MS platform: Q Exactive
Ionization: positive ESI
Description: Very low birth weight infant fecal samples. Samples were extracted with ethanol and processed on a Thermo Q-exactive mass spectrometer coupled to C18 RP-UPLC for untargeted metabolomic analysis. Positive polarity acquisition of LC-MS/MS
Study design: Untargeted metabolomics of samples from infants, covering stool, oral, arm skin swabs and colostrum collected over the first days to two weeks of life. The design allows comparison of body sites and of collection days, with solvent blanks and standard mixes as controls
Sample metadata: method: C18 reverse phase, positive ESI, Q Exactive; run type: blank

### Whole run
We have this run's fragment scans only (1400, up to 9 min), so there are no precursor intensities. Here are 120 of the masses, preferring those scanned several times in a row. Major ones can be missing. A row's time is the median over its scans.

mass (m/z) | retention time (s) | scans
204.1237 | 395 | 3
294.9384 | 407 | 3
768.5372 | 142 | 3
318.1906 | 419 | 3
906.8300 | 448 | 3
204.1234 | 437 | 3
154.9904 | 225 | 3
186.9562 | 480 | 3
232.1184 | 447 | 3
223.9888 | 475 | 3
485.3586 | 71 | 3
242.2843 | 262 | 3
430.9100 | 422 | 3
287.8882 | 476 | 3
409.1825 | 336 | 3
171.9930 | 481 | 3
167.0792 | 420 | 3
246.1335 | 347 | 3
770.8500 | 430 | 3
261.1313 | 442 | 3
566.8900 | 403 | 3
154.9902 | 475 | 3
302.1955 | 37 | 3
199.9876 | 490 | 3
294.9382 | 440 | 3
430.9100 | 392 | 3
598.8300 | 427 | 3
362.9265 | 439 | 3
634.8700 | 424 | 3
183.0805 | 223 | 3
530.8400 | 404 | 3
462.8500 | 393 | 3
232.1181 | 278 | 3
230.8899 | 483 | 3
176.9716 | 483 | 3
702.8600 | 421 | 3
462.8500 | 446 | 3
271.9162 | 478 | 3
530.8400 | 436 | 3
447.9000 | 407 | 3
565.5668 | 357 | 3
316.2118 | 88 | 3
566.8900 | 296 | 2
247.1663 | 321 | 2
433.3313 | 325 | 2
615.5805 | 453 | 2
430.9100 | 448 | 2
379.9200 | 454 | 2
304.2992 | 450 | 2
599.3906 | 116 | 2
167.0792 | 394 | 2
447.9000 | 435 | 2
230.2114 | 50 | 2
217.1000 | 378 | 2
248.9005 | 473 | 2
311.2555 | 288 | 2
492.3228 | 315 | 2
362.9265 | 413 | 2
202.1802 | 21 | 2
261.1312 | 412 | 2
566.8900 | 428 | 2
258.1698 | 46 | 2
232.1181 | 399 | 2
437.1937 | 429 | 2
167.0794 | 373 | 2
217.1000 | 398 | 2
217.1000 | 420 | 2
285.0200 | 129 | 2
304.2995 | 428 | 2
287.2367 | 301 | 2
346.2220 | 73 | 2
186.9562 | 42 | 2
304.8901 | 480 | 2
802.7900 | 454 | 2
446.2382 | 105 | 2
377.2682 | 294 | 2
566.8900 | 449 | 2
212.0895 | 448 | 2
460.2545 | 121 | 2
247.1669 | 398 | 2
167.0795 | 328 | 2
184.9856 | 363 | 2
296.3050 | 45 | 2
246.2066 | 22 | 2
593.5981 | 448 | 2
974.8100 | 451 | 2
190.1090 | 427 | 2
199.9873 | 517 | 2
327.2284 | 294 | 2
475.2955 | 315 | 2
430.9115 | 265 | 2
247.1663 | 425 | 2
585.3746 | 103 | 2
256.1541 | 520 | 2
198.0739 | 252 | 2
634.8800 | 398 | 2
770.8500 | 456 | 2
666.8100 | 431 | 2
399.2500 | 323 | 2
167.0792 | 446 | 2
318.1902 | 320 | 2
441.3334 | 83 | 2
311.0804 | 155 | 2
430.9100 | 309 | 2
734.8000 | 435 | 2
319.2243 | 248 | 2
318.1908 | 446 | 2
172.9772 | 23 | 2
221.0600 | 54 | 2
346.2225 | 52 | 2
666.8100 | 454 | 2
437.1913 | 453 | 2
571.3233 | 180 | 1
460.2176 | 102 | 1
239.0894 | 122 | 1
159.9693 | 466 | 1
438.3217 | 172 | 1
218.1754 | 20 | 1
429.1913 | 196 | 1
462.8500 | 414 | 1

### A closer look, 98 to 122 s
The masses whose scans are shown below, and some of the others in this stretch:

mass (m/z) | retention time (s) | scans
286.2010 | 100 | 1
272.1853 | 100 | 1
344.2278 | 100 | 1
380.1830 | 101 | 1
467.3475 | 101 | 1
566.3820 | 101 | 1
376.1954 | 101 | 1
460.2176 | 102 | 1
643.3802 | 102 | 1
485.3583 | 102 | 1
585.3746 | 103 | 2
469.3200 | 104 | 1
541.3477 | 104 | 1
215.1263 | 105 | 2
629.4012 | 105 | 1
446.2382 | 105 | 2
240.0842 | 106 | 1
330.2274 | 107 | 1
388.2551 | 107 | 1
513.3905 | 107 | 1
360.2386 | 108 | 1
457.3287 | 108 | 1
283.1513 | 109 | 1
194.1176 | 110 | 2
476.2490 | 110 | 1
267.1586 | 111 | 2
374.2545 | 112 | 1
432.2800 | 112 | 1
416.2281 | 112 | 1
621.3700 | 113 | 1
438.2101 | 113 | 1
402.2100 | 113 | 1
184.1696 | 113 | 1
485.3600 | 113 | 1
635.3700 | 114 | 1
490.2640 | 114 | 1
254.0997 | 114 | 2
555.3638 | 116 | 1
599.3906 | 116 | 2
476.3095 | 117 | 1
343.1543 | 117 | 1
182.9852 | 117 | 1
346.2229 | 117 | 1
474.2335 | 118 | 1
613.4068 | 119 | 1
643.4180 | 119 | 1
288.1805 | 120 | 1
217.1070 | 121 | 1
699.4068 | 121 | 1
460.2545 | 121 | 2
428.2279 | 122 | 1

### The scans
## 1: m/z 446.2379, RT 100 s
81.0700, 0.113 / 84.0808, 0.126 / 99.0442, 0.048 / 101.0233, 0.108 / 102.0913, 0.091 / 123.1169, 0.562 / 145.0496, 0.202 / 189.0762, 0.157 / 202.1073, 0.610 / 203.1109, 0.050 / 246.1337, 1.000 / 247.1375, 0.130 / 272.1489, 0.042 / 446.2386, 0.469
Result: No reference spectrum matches. Tentative formulas, best first: C21H36NO9+, score 0.57. Assuming C21H36NO9+: fragment formulas: 272.1489 C13H22NO5+, 246.1337 C11H20NO5+, 202.1073 C9H16NO4+, 189.0762 C8H13O5+, 145.0496 C6H9O4+, 123.1169 C9H15+, 101.0233 C4H5O3+, 99.0442 C5H7O2+, 81.0700 C6H9+.

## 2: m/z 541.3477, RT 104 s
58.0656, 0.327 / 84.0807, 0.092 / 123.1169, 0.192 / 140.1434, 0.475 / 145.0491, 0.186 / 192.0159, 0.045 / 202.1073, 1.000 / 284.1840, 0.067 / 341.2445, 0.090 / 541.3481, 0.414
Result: Likely formula C28H48N2O8 ([M+H]+, ion C28H49N2O8+). Confidence 0.90.
Chance of each structure for C28H48N2O8 [M+H]+:
0.16 CC1(C)CC(OC(=O)CCC(=O)OCCOC(=O)CCC(=O)OC2CC(C)(C)NC(C)(C)C2)CC(C)(C)N1 (in silico)
0.84 something else
Annotated peaks:
m/z 541.3481 precursor
m/z 341.2445 C18H33N2O4+
m/z 284.1840 C15H26NO4+
m/z 202.1073 C9H16NO4+
m/z 145.0491 C6H9O4+
m/z 140.1434 C9H18N+
m/z 123.1169 C9H15+
m/z 84.0807 C5H10N+
m/z 58.0656 C3H8N+

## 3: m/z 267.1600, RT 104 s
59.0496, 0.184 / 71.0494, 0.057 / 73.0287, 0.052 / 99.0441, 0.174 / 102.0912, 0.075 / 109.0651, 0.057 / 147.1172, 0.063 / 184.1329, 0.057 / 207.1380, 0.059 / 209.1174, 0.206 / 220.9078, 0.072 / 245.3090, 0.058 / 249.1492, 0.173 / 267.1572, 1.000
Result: Composition C15H23O4+; not identified further. Confidence 0.98.
Chance of each structure for C15H22O4 [M+H]+:
0.20 CC1=COC2OC3(C)CCC4C(C)CCC1C24OO3
0.08 Deoxyartemisinin, CC1CCC2C(C)C(=O)OC3OC4(C)CCC1C32O4
0.72 something else
Annotated peaks:
m/z 267.1572 precursor
m/z 249.1492 C15H21O3+ (H2O lost)
m/z 209.1174 C12H17O3+ (C3H6O lost)
m/z 207.1380 C13H19O2+ (C2H4O2 lost)
m/z 147.1172 C11H15+
m/z 109.0651 C7H9O+
m/z 99.0441 C5H7O2+
m/z 73.0287 C3H5O2+
m/z 71.0494 C4H7O+
m/z 59.0496 C3H7O+

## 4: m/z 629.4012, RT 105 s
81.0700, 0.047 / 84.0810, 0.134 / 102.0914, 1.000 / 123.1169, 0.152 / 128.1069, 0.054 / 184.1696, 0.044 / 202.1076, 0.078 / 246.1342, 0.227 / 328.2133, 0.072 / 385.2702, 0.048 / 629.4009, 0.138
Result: Ion formula probably C32H57N2O10+. Confidence 0.60.
Chance of each structure for C32H56N2O10 [M+H]+:
0.14 CC1(C)CC(OC(=O)CCC(=O)OCCOC(=O)CCC(=O)OC2CC(C)(C)N(CCO)C(C)(C)C2)CC(C)(C)N1CCO (in silico)
0.86 something else
Annotated peaks:
m/z 629.4009 precursor
m/z 385.2702 C20H37N2O5+
m/z 328.2133 C17H30NO5+
m/z 246.1342 C11H20NO5+
m/z 202.1076 C9H16NO4+
m/z 184.1696 C11H22NO+
m/z 128.1069 C7H14NO+
m/z 123.1169 C9H15+
m/z 102.0914 C5H12NO+
m/z 84.0810 C5H10N+
m/z 81.0700 C6H9+

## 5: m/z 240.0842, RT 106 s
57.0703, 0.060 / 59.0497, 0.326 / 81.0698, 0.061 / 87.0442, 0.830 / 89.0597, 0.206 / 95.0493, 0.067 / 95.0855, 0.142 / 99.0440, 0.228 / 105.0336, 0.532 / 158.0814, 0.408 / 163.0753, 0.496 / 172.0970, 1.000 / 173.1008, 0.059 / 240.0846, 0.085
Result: Likely formula C9H15NO5 ([M+Na]+, ion C9H15NNaO5+). This ion alone may not settle the call. Confidence 0.77.
Annotated peaks:
m/z 240.0846 precursor
m/z 172.0970 C8H14NO3+ (CHNaO2 lost)
m/z 158.0814 C7H12NO3+ (C2H3NaO2 lost)
m/z 105.0336 C7H5O+
m/z 99.0440 C5H7O2+
m/z 95.0855 C7H11+
m/z 95.0493 C6H7O+
m/z 89.0597 C4H9O2+
m/z 87.0442 C4H7O2+
m/z 81.0698 C6H9+
m/z 59.0497 C3H7O+
m/z 57.0703 C4H9+

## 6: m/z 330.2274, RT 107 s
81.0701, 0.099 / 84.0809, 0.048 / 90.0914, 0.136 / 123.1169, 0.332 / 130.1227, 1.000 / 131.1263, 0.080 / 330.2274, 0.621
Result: Likely formula C17H31NO5 ([M+H]+, ion C17H32NO5+). Confidence 0.98.
Annotated peaks:
m/z 330.2274 precursor
m/z 130.1227 C7H16NO+
m/z 123.1169 C9H15+
m/z 90.0914 C4H12NO+
m/z 84.0809 C5H10N+
m/z 81.0701 C6H9+

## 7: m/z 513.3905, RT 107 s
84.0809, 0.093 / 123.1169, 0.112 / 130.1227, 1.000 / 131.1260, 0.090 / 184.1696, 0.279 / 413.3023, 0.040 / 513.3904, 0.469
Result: [M+H]+ of C28H52N2O6; a weak lead is CCCON1C(C)(C)CC(OC(=O)CCC(=O)OC2CC(C)(C)N(OCCC)C(C)(C)C2)CC1(C)C or something close to it. Confidence 0.51.
Annotated peaks:
m/z 513.3904 precursor
m/z 413.3023 C22H41N2O5+
m/z 184.1696 C11H22NO+
m/z 130.1227 C7H16NO+
m/z 123.1169 C9H15+
m/z 84.0809 C5H10N+

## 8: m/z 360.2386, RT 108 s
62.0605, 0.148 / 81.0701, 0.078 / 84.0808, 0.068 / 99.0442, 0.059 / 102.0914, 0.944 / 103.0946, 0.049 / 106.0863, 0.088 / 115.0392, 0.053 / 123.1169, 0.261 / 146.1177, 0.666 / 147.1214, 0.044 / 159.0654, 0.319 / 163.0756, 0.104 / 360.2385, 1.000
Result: Likely formula C18H33NO6 ([M+H]+, ion C18H34NO6+). Confidence 0.97.
Chance of each structure for C18H33NO6 [M+H]+:
0.04 COC(=O)CCC(=O)OC1CC(C)(C)N(OCC(C)(C)O)C(C)(C)C1
0.03 CC(C)(O)CON1C(C)(C)CC(OC(=O)CCCC(=O)O)CC1(C)C
0.03 CC1(C)CC(O)CC(C)(C)N1CCOCCOC(=O)CCCC(=O)O (in silico)
0.90 something else
Annotated peaks:
m/z 360.2385 precursor
m/z 163.0756 C10H11O2+
m/z 159.0654 C7H11O4+
m/z 146.1177 C7H16NO2+
m/z 123.1169 C9H15+
m/z 115.0392 C5H7O3+
m/z 106.0863 C4H12NO2+
m/z 102.0914 C5H12NO+
m/z 99.0442 C5H7O2+
m/z 84.0808 C5H10N+
m/z 81.0701 C6H9+
m/z 62.0605 C2H8NO+

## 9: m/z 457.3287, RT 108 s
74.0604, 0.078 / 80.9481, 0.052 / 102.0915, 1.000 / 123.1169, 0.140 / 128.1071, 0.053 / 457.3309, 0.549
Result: Ion formula probably C24H45N2O6+. Confidence 0.54.
Annotated peaks:
m/z 457.3309 precursor
m/z 128.1071 C7H14NO+
m/z 123.1169 C9H15+
m/z 102.0915 C5H12NO+
m/z 74.0604 C3H8NO+

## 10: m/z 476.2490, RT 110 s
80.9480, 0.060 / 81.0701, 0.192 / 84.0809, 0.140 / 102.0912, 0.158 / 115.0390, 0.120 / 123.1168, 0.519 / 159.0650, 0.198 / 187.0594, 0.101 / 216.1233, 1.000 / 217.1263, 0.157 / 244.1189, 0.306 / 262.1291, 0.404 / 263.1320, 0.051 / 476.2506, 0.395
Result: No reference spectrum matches. Formula: undetermined. Small ions: 123.1168 C9H15+, 115.0390 C5H7O3+, 84.0809 C5H10N+, 81.0701 C6H9+.

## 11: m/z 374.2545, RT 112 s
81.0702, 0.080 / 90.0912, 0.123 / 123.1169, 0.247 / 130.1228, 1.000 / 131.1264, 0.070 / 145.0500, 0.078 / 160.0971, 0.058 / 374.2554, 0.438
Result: Ion formula probably C19H36NO6+. Confidence 0.53.
Annotated peaks:
m/z 374.2554 precursor
m/z 160.0971 C7H14NO3+
m/z 145.0500 C6H9O4+
m/z 130.1228 C7H16NO+
m/z 123.1169 C9H15+
m/z 90.0912 C4H12NO+
m/z 81.0702 C6H9+

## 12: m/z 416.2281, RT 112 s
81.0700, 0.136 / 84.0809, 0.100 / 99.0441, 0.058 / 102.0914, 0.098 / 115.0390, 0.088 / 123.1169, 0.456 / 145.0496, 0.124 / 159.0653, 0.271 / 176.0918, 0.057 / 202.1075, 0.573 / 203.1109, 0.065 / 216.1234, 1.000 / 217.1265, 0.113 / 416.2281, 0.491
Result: Likely formula C20H33NO8 ([M+H]+, ion C20H34NO8+). Confidence 0.96.
Annotated peaks:
m/z 416.2281 precursor
m/z 216.1234 C10H18NO4+
m/z 202.1075 C9H16NO4+
m/z 176.0918 C7H14NO4+
m/z 159.0653 C7H11O4+
m/z 145.0496 C6H9O4+
m/z 123.1169 C9H15+
m/z 115.0390 C5H7O3+
m/z 102.0914 C5H12NO+
m/z 99.0441 C5H7O2+
m/z 84.0809 C5H10N+
m/z 81.0700 C6H9+

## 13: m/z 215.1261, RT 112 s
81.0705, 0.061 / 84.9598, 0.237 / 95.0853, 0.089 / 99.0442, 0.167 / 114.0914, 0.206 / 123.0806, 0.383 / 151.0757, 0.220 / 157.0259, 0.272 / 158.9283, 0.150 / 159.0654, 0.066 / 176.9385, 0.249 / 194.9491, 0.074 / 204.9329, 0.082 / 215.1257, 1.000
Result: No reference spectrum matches. Formula: undetermined. Small ions: 95.0853 C7H11+.

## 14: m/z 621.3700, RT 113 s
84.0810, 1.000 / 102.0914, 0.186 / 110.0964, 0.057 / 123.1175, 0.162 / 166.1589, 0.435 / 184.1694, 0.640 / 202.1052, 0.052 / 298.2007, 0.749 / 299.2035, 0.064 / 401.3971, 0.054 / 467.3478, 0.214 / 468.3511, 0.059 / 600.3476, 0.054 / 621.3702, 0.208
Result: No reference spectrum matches. Formula: undetermined. Small ions: 166.1589 C11H20N+, 123.1175 C9H15+, 110.0964 C7H12N+, 84.0810 C5H10N+.

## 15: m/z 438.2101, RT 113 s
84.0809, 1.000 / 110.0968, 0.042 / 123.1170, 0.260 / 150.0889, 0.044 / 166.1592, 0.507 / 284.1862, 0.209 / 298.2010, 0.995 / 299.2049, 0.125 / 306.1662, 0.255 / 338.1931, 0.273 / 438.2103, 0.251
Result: Comes out with scan 12, and together they fit one molecule, C20H33NO8, as [M+H]+ there and [M+Na]+ here. So this ion is probably C20H33NNaO8+.
Annotated peaks:
m/z 438.2103 precursor
m/z 338.1931 C16H29NNaO5+
m/z 306.1662 C15H25NNaO4+
m/z 284.1862 C15H26NO4+
m/z 166.1592 C11H20N+
m/z 150.0889 C7H13NNaO+
m/z 123.1170 C9H15+
m/z 110.0968 C7H12N+
m/z 84.0809 C5H10N+

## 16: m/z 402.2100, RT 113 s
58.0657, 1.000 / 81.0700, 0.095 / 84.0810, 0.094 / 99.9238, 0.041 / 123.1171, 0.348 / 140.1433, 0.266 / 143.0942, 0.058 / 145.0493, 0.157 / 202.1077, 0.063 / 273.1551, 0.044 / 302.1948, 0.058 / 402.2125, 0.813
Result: Likely formula C19H31NO8 ([M+H]+, ion C19H32NO8+). Confidence 0.91.
Chance of each structure for C19H31NO8 [M+H]+:
0.14 CC1(C)CC(OC(=O)CCC(=O)OCCOC(=O)CCC(=O)O)CC(C)(C)N1 (in silico)
0.86 something else
Annotated peaks:
m/z 402.2125 precursor
m/z 302.1948 C15H28NO5+
m/z 202.1077 C9H16NO4+
m/z 145.0493 C6H9O4+
m/z 140.1433 C9H18N+
m/z 123.1171 C9H15+
m/z 84.0810 C5H10N+
m/z 81.0700 C6H9+
m/z 58.0657 C3H8N+

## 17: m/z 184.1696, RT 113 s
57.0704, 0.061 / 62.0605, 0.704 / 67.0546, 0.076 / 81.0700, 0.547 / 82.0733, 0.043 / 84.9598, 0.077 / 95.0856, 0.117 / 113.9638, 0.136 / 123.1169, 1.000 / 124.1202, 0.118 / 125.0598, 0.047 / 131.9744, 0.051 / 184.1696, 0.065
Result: Composition C11H22NO+; not identified further. Confidence 0.99.
Annotated peaks:
m/z 184.1696 precursor
m/z 123.1169 C9H15+ (C2H7NO lost)
m/z 95.0856 C7H11+ (C4H11NO lost)
m/z 81.0700 C6H9+
m/z 67.0546 C5H7+
m/z 62.0605 C2H8NO+
m/z 57.0704 C4H9+

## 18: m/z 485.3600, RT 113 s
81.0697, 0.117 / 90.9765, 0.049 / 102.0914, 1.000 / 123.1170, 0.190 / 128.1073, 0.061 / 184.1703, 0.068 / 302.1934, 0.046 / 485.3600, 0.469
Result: [M+H]+ of C26H48N2O6, probably CC1(C)CC(OC(=O)CCC(=O)OC2CC(C)(C)N(CCO)C(C)(C)C2)CC(C)(C)N1CCO. Confidence 0.71.
Chance of each structure for C26H48N2O6 [M+H]+:
0.71 CC1(C)CC(OC(=O)CCC(=O)OC2CC(C)(C)N(CCO)C(C)(C)C2)CC(C)(C)N1CCO
0.04 CCON1C(C)(C)CC(OC(=O)CCC(=O)OC2CC(C)(C)N(OCC)C(C)(C)C2)CC1(C)C
0.25 something else
Annotated peaks:
m/z 485.3600 precursor
m/z 184.1703 C11H22NO+ (piece *C1CC(C)(C)N(CCO)C(C)(C)C1)
m/z 128.1073 C7H14NO+
m/z 123.1170 C9H15+
m/z 102.0914 C5H12NO+
m/z 81.0697 C6H9+

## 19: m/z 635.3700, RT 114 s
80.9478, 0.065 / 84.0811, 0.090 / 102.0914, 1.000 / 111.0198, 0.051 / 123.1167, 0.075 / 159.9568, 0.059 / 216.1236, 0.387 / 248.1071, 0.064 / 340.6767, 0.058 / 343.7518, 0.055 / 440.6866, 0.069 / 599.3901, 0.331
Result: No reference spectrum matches. Formula: undetermined. Small ions: 123.1167 C9H15+, 84.0811 C5H10N+.

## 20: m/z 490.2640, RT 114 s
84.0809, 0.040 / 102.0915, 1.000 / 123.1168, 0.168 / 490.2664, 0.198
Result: Ion formula probably C23H40NO10+. A better scan would help confirm this. Confidence 0.64.
Annotated peaks:
m/z 490.2664 precursor
m/z 123.1168 C9H15+
m/z 102.0915 C5H12NO+
m/z 84.0809 C5H10N+

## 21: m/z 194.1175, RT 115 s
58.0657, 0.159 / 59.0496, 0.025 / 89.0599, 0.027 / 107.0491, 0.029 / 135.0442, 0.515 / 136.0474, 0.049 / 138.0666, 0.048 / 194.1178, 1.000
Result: [M]+ of C11H16NO2; a weak lead is (4-carboxyphenyl)methyl-trimethylazanium, C[N+](C)(C)Cc1ccc(C(=O)O)cc1 or something close to it. Confidence 0.52.
Chance of each structure for C11H16NO2 [M]+:
0.39 (4-carboxyphenyl)methyl-trimethylazanium, C[N+](C)(C)Cc1ccc(C(=O)O)cc1
0.06 (3-carboxyphenyl)methyl-trimethylazanium, C[N+](C)(C)Cc1cccc(C(=O)O)c1
0.55 something else
Annotated peaks:
m/z 194.1178 precursor
m/z 135.0442 C8H7O2+ (C3H9N lost)
m/z 107.0491 C7H7O+ (C4H9NO lost)
m/z 59.0496 C3H7O+
m/z 58.0657 C3H8N+

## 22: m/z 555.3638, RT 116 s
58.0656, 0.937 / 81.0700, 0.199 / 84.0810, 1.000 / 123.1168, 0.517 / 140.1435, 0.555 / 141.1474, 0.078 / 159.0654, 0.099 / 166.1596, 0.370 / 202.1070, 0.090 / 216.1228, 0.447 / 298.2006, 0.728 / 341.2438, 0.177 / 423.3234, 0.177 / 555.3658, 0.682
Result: Likely formula C29H50N2O8 ([M+H]+, ion C29H51N2O8+). Confidence 0.89.
Annotated peaks:
m/z 555.3658 precursor
m/z 423.3234 C24H43N2O4+
m/z 341.2438 C18H33N2O4+
m/z 298.2006 C16H28NO4+
m/z 216.1228 C10H18NO4+
m/z 202.1070 C9H16NO4+
m/z 166.1596 C11H20N+
m/z 159.0654 C7H11O4+
m/z 140.1435 C9H18N+
m/z 123.1168 C9H15+
m/z 84.0810 C5H10N+
m/z 81.0700 C6H9+
m/z 58.0656 C3H8N+

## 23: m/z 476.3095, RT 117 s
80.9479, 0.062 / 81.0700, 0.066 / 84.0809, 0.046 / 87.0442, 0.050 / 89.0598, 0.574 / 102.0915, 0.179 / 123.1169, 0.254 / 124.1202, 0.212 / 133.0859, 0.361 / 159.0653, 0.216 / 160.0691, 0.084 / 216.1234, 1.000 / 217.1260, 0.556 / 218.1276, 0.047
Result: Ion formula probably C20H46NO11+. A better scan would help confirm this. Confidence 0.71.
Annotated peaks:
m/z 216.1234 C10H18NO4+
m/z 159.0653 C7H11O4+
m/z 133.0859 C6H13O3+
m/z 123.1169 C9H15+
m/z 89.0598 C4H9O2+
m/z 87.0442 C4H7O2+
m/z 81.0700 C6H9+

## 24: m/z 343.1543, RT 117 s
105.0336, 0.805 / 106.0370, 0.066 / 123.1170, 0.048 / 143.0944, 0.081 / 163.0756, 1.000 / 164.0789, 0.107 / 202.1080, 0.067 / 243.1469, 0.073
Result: [M+H]+ of C20H22O5; best candidate, uncertain: Di(propylene glycol) dibenzoate, CC(COCC(C)OC(=O)c1ccccc1)OC(=O)c1ccccc1. Confidence 0.60. Class: Benzene and substituted derivatives.
Chance of each structure for C20H22O5 [M+H]+:
0.60 Di(propylene glycol) dibenzoate, CC(COCC(C)OC(=O)c1ccccc1)OC(=O)c1ccccc1
0.11 2-(2-benzoyloxypropoxy)propyl benzoate, CC(COC(=O)c1ccccc1)OCC(C)OC(=O)c1ccccc1
0.10 3-(3-benzoyloxypropoxy)propyl benzoate, O=C(OCCCOCCCOC(=O)c1ccccc1)c1ccccc1
0.09 2-(1-benzoyloxypropan-2-yloxy)propyl benzoate, CC(COC(=O)c1ccccc1)OC(C)COC(=O)c1ccccc1
0.10 something else
Annotated peaks:
m/z 163.0756 C10H11O2+
m/z 123.1170 C9H15+
m/z 105.0336 C7H5O+

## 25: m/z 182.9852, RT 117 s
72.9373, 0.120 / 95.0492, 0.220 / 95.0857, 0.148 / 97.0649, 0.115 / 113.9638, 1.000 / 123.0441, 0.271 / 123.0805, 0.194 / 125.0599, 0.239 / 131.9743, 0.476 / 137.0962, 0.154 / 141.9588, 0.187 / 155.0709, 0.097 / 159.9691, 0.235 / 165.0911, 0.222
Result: Likely iron adduct ion: FeC5H7N2O2+. Confidence 0.93.

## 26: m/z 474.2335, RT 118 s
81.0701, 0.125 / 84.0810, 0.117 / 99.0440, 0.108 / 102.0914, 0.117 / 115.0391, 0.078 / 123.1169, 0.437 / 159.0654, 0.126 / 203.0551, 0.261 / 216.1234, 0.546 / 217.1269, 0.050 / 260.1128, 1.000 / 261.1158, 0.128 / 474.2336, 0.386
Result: Ion formula probably C22H36NO10+. Confidence 0.70.
Annotated peaks:
m/z 474.2336 precursor
m/z 260.1128 C11H18NO6+
m/z 216.1234 C10H18NO4+
m/z 203.0551 C8H11O6+
m/z 159.0654 C7H11O4+
m/z 123.1169 C9H15+
m/z 115.0391 C5H7O3+
m/z 102.0914 C5H12NO+
m/z 99.0440 C5H7O2+
m/z 84.0810 C5H10N+
m/z 81.0701 C6H9+

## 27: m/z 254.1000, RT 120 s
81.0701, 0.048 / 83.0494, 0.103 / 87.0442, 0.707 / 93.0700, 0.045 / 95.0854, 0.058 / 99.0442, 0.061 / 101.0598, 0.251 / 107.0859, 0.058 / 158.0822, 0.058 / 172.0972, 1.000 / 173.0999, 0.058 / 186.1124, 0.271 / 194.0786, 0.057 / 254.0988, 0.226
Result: [M+Na]+ of C10H17NO5; best candidate, uncertain: 2-[acetyl(2-acetyloxyethyl)amino]ethyl acetate, CC(=O)OCCN(CCOC(C)=O)C(C)=O. Confidence 0.62.
Chance of each structure for C10H17NO5 [M+Na]+:
0.62 2-[acetyl(2-acetyloxyethyl)amino]ethyl acetate, CC(=O)OCCN(CCOC(C)=O)C(C)=O
0.38 something else
Annotated peaks:
m/z 254.0988 precursor
m/z 194.0786 C8H13NNaO3+ (C2H4O2 lost)
m/z 186.1124 C9H16NO3+ (CHNaO2 lost)
m/z 172.0972 C8H14NO3+ (C2H3NaO2 lost)
m/z 158.0822 C7H12NO3+ (C3H5NaO2 lost)
m/z 107.0859 C8H11+
m/z 101.0598 C5H9O2+
m/z 99.0442 C5H7O2+
m/z 95.0854 C7H11+
m/z 93.0700 C7H9+
m/z 87.0442 C4H7O2+
m/z 83.0494 C5H7O+
m/z 81.0701 C6H9+

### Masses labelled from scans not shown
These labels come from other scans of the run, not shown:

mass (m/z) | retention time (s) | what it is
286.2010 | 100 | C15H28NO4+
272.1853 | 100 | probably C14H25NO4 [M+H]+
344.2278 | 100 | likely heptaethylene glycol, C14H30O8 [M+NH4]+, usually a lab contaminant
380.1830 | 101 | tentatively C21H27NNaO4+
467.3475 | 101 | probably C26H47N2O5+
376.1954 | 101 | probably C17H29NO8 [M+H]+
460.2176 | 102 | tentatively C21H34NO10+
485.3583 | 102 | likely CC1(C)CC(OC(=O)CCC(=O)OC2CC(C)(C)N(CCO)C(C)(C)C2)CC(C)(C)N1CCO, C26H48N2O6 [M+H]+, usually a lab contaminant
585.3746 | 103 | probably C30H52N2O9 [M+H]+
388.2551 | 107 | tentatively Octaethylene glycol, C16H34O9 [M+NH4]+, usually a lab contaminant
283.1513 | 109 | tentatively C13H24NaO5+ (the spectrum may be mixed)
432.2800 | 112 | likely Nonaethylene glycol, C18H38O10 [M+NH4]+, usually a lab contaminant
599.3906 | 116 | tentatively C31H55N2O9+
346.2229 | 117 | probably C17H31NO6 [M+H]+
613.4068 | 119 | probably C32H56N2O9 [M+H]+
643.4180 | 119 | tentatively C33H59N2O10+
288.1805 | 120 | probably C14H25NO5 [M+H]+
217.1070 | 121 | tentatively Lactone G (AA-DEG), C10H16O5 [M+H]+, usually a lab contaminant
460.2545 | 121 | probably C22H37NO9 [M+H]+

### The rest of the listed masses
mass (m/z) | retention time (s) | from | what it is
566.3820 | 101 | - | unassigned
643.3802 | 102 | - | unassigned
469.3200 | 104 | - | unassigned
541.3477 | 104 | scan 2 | probably C28H48N2O8 [M+H]+
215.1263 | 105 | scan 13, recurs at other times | unassigned (perhaps background, or a peak's tail)
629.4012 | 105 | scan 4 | tentatively C32H57N2O10+
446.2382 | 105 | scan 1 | unassigned
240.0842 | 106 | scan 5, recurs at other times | probably C9H15NO5 [M+Na]+ (perhaps background, or a peak's tail)
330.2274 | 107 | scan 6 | probably C17H31NO5 [M+H]+
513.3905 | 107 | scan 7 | tentatively CCCON1C(C)(C)CC(OC(=O)CCC(=O)OC2CC(C)(C)N(OCCC)C(C)(C)C2)CC1(C)C or an isomer, C28H52N2O6 [M+H]+, usually a lab contaminant
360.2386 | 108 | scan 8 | probably C18H33NO6 [M+H]+
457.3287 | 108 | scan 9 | tentatively C24H45N2O6+
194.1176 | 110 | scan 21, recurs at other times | tentatively (4-carboxyphenyl)methyl-trimethylazanium or an isomer, C11H16NO2 [M]+, usually a lab contaminant (perhaps background, or a peak's tail)
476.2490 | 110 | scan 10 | unassigned
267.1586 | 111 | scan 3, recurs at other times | C15H23O4+ (perhaps background, or a peak's tail)
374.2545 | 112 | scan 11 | tentatively C19H36NO6+
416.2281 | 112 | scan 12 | probably C20H33NO8 [M+H]+
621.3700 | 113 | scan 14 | unassigned
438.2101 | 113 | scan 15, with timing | probably [M+Na]+ of the molecule that gives 416.2281 (C20H33NO8)
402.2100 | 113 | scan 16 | probably C19H31NO8 [M+H]+
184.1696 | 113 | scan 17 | C11H22NO+
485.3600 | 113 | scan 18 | likely CC1(C)CC(OC(=O)CCC(=O)OC2CC(C)(C)N(CCO)C(C)(C)C2)CC(C)(C)N1CCO, C26H48N2O6 [M+H]+, usually a lab contaminant
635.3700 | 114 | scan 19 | unassigned
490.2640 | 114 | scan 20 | tentatively C23H40NO10+
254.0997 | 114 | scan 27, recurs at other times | tentatively 2-[acetyl(2-acetyloxyethyl)amino]ethyl acetate, C10H17NO5 [M+Na]+, usually a lab contaminant (perhaps background, or a peak's tail)
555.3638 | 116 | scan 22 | probably C29H50N2O8 [M+H]+
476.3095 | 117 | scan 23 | tentatively C20H46NO11+
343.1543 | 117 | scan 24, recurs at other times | tentatively Di(propylene glycol) dibenzoate, C20H22O5 [M+H]+, usually a lab contaminant (perhaps background, or a peak's tail)
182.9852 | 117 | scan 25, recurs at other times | probably an iron adduct ion (perhaps background, or a peak's tail)
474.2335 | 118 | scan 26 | tentatively C22H36NO10+
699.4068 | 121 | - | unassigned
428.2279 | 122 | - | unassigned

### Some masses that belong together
- At 112 s, 2 masses probably come from one molecule, C20H33NO8: 416.2281 [M+H]+ and 438.2101 [M+Na]+.